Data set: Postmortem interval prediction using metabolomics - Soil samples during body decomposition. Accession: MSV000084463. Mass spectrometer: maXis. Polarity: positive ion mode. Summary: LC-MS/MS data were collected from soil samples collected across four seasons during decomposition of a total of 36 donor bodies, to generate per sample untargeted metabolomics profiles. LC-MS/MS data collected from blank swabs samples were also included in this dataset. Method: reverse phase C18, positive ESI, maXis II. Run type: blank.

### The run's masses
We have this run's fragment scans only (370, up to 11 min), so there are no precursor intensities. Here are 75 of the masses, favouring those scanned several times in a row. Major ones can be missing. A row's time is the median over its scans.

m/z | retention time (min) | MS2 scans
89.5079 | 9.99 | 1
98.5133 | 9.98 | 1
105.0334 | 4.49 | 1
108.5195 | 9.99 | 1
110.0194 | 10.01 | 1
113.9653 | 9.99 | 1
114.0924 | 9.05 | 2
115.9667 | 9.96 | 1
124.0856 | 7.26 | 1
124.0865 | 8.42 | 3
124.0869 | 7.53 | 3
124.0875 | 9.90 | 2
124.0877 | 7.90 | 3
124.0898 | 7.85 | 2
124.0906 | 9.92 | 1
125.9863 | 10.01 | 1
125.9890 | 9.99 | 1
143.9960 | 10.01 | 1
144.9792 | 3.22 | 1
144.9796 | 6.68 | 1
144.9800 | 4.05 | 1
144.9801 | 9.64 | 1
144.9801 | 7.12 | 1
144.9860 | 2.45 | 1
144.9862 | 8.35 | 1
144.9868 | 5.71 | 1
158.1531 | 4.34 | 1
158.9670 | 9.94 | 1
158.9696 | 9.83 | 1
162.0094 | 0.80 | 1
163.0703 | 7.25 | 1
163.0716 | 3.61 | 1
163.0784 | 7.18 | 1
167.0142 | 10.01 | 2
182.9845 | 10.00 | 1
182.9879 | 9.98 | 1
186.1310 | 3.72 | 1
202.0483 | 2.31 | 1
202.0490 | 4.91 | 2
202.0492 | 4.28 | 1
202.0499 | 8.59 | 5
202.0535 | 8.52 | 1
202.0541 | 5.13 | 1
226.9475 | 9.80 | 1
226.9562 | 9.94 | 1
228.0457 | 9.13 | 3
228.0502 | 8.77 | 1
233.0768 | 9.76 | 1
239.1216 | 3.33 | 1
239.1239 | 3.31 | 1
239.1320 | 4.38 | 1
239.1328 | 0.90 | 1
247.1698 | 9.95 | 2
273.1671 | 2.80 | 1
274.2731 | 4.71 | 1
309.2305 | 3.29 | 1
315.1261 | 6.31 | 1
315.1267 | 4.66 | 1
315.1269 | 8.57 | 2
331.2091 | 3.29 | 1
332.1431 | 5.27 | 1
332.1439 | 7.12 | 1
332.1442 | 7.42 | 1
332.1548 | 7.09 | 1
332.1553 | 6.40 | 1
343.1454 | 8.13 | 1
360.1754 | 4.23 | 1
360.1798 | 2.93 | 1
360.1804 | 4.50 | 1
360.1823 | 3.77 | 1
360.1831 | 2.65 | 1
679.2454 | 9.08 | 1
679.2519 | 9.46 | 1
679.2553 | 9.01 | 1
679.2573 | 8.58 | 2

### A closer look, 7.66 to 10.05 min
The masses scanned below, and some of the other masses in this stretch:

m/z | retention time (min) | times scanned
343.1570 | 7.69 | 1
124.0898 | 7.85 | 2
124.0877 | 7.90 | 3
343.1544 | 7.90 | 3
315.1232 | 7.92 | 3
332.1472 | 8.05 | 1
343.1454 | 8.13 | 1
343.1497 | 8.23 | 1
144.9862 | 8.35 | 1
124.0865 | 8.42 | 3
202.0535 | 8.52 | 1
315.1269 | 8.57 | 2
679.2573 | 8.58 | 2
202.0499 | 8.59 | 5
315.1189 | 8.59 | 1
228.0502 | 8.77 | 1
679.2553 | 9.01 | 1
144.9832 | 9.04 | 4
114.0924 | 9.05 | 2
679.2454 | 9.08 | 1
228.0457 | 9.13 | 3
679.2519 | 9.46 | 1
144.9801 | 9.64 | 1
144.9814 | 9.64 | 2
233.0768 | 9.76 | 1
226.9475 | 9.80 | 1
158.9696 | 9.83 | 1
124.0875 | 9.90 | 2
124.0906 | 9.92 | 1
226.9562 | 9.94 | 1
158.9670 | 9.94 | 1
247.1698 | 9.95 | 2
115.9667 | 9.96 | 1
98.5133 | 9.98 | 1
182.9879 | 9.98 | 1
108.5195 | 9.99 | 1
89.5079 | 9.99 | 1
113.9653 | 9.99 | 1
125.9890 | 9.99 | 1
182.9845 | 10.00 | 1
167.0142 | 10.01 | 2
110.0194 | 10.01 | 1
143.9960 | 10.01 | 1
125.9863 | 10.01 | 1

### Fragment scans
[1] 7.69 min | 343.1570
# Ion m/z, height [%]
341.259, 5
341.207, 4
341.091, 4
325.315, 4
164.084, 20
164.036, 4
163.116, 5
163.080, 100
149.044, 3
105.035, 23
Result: Composition C20H23O5+; not identified further. This scan alone may not settle the call. Much of the strong signal is not assigned to this ion.

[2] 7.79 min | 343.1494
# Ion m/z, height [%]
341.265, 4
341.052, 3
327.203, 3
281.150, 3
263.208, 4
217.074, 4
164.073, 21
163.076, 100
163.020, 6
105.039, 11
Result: [M+H]+ of C20H22O5; best candidate, uncertain: Di(propylene glycol) dibenzoate, CC(COCC(C)OC(=O)c1ccccc1)OC(=O)c1ccccc1. (p = 0.55). Class: Benzene and substituted derivatives. This scan alone may not settle the call.
Chance of each structure for C20H22O5 [M+H]+:
Di(propylene glycol) dibenzoate, CC(COCC(C)OC(=O)c1ccccc1)OC(=O)c1ccccc1, p=0.55
2-(2-benzoyloxypropoxy)propyl benzoate, CC(COC(=O)c1ccccc1)OCC(C)OC(=O)c1ccccc1, p=0.09
3-(3-benzoyloxypropoxy)propyl benzoate, O=C(OCCCOCCCOC(=O)c1ccccc1)c1ccccc1, p=0.08
2-(1-benzoyloxypropan-2-yloxy)propyl benzoate, CC(COC(=O)c1ccccc1)OC(C)COC(=O)c1ccccc1, p=0.07
other, p=0.21
Assigned peaks:
163.076: C10H11O2+ loss of C10H12O3

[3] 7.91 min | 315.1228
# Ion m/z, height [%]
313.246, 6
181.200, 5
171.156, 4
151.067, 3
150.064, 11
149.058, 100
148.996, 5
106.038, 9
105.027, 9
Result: Likely Diethylene glycol dibenzoate, O=C(OCCOCCOC(=O)c1ccccc1)c1ccccc1 (C18H18O5, [M+H]+). This scan alone may not settle the call. (p = 0.87).
Chance of each structure for C18H18O5 [M+H]+:
Diethylene glycol dibenzoate, O=C(OCCOCCOC(=O)c1ccccc1)c1ccccc1, p=0.87
other, p=0.13
Assigned peaks:
149.058: C9H9O2+ (*CCOC(=O)c1ccccc1)

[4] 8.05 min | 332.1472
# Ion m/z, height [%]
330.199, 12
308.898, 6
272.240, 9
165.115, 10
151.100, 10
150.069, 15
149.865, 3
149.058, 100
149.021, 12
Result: Composition C18H22NO5+; not identified further. This scan alone may not settle the call. (p = 0.96).
Assigned peaks:
149.021: C8H5O3+ loss of C10H17NO2
149.058: C9H9O2+ loss of C9H13NO3

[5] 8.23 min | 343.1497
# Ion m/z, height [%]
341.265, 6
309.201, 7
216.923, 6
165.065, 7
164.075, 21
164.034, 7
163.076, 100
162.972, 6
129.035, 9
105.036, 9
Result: [M+H]+ of C20H22O5; best candidate, uncertain: Di(propylene glycol) dibenzoate, CC(COCC(C)OC(=O)c1ccccc1)OC(=O)c1ccccc1. (p = 0.54). Class: Benzene and substituted derivatives. This scan alone may not settle the call.
Chance of each structure for C20H22O5 [M+H]+:
Di(propylene glycol) dibenzoate, CC(COCC(C)OC(=O)c1ccccc1)OC(=O)c1ccccc1, p=0.54
2-(2-benzoyloxypropoxy)propyl benzoate, CC(COC(=O)c1ccccc1)OCC(C)OC(=O)c1ccccc1, p=0.09
3-(3-benzoyloxypropoxy)propyl benzoate, O=C(OCCCOCCCOC(=O)c1ccccc1)c1ccccc1, p=0.08
2-(1-benzoyloxypropan-2-yloxy)propyl benzoate, CC(COC(=O)c1ccccc1)OC(C)COC(=O)c1ccccc1, p=0.07
other, p=0.22
Assigned peaks:
129.035: C9H5O+
163.076: C10H11O2+ loss of C10H12O3

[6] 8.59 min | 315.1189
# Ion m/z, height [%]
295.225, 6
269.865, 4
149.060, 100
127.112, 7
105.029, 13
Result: Tentatively 2-[2-(2-prop-2-ynoxyethoxy)ethoxy]ethyl benzoate, C#CCOCCOCCOCCOC(=O)c1ccccc1 or a related isomer (C16H20O5, [M+Na]+). (p = 0.51).
Assigned peaks:
127.112: C8H15O+ loss of C8H5NaO4
149.060: C9H9O2+ loss of C7H11NaO3

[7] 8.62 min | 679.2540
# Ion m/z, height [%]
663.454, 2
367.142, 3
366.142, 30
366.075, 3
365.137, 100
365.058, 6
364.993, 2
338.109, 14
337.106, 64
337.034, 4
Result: Candidate ion formulas, none certain: C40H39O10+ 0.16. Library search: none.

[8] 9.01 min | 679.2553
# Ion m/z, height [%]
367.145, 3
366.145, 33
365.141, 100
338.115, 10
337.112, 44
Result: Candidate ion formulas, none certain: C33H43O15+ 0.31. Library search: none.

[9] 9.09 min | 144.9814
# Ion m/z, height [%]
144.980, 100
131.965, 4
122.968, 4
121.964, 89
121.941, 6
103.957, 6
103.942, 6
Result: Likely inorganic or metal-containing ion. (p = 0.80)

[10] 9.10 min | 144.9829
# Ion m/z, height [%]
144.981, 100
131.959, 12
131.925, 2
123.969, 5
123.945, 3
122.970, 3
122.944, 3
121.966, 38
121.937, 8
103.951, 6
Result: Likely inorganic or metal-containing ion. (p = 0.80)

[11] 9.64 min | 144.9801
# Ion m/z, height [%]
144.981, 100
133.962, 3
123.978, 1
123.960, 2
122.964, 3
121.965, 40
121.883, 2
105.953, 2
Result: Likely inorganic or metal-containing ion. This scan alone may not settle the call. (p = 0.77)

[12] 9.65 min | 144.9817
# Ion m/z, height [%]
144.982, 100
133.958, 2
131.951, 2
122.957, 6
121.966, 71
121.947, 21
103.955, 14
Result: Composition C5H2N2NaS+; not identified further. This scan alone may not settle the call.

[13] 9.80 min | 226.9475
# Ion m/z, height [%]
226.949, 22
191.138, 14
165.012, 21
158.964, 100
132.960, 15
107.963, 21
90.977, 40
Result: Likely inorganic or metal-containing ion. (p = 0.80)

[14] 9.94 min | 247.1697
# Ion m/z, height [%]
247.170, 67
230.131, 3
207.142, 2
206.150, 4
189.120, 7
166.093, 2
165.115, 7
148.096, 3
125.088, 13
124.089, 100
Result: Best ion formula, uncertain: C16H23O2+. This scan alone may not settle the call. (p = 0.77)

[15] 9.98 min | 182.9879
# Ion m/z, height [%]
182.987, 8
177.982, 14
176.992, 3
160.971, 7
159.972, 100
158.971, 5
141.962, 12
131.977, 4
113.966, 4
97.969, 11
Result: Likely inorganic or metal-containing ion. (p = 0.80)

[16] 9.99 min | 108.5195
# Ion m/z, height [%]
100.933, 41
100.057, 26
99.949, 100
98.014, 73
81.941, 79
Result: Likely inorganic or metal-containing ion. This scan alone may not settle the call. (p = 0.71)

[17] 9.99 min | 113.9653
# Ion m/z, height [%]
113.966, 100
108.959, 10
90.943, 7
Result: Likely inorganic or metal-containing ion. This scan alone may not settle the call. (p = 0.75)

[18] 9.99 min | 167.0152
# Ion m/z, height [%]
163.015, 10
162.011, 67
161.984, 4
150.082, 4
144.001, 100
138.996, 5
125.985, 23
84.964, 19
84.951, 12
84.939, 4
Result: Probably not a sample metabolite as such: manganese adduct ion, MnC6H10NO+. (p = 0.63)

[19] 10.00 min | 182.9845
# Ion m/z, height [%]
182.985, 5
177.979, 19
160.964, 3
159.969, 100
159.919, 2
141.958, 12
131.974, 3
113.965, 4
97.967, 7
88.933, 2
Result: Likely inorganic or metal-containing ion. (p = 0.80)

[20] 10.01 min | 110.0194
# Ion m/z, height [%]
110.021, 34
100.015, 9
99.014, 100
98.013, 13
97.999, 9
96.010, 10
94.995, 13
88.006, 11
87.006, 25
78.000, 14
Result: Likely inorganic or metal-containing ion. This scan alone may not settle the call. (p = 0.80)

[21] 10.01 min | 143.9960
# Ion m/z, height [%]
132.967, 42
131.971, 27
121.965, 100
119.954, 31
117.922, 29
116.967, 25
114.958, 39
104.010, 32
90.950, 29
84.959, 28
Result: Likely inorganic or metal-containing ion. This scan alone may not settle the call. (p = 0.68)

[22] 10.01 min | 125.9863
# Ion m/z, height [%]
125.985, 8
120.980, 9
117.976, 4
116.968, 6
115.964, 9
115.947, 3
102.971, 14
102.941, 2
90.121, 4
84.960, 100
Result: Probably not a sample metabolite as such: calcium adduct ion, CaC3H4NO2+. (p = 0.65)

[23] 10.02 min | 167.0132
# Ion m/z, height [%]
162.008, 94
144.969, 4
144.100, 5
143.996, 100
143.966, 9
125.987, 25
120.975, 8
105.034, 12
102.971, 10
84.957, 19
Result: Probably not a sample metabolite as such: calcium adduct ion, CaC5H7N2O2+. (p = 0.86)

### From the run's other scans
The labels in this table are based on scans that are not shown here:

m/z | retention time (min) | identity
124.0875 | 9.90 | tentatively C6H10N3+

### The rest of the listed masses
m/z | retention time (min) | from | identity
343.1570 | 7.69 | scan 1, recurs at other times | probably C20H23O5+ (the spectrum may be mixed) (perhaps background, or a peak's tail)
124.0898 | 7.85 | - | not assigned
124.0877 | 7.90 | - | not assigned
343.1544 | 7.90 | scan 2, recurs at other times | tentatively Di(propylene glycol) dibenzoate, C20H22O5 [M+H]+, usually a lab contaminant (perhaps background, or a peak's tail)
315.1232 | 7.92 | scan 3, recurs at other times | likely Diethylene glycol dibenzoate, C18H18O5 [M+H]+, usually a lab contaminant (perhaps background, or a peak's tail)
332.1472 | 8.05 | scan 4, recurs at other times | probably C18H22NO5+ (perhaps background, or a peak's tail)
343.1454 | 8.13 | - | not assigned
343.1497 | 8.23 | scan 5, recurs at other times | tentatively Di(propylene glycol) dibenzoate, C20H22O5 [M+H]+, usually a lab contaminant (perhaps background, or a peak's tail)
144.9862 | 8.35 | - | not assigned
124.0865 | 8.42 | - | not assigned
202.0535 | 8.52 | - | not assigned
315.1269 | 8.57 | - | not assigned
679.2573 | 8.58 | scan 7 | not assigned
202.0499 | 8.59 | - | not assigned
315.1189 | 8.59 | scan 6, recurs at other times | tentatively 2-[2-(2-prop-2-ynoxyethoxy)ethoxy]ethyl benzoate or an isomer, C16H20O5 [M+Na]+, usually a lab contaminant (perhaps background, or a peak's tail)
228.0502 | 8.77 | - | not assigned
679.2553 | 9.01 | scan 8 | not assigned
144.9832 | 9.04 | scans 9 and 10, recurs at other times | probably an inorganic or metal-containing ion (perhaps background, or a peak's tail)
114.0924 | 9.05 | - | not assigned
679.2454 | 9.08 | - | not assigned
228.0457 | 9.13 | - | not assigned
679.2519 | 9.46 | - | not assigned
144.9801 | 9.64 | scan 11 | probably an inorganic or metal-containing ion
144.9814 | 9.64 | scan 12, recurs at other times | probably C5H2N2NaS+ (perhaps background, or a peak's tail)
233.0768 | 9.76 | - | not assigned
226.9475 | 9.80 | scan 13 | probably an inorganic or metal-containing ion
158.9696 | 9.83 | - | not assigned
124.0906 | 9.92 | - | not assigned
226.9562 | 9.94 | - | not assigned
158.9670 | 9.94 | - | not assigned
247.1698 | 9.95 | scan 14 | tentatively C16H23O2+
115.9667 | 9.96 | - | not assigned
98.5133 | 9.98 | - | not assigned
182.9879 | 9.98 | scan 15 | probably an inorganic or metal-containing ion
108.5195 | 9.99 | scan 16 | probably an inorganic or metal-containing ion
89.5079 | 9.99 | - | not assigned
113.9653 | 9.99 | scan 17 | probably an inorganic or metal-containing ion
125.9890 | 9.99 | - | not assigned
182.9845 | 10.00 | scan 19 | probably an inorganic or metal-containing ion
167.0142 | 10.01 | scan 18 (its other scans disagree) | probably a manganese adduct ion
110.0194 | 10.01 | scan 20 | probably an inorganic or metal-containing ion
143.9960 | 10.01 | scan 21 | probably an inorganic or metal-containing ion
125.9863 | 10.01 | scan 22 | probably a calcium adduct ion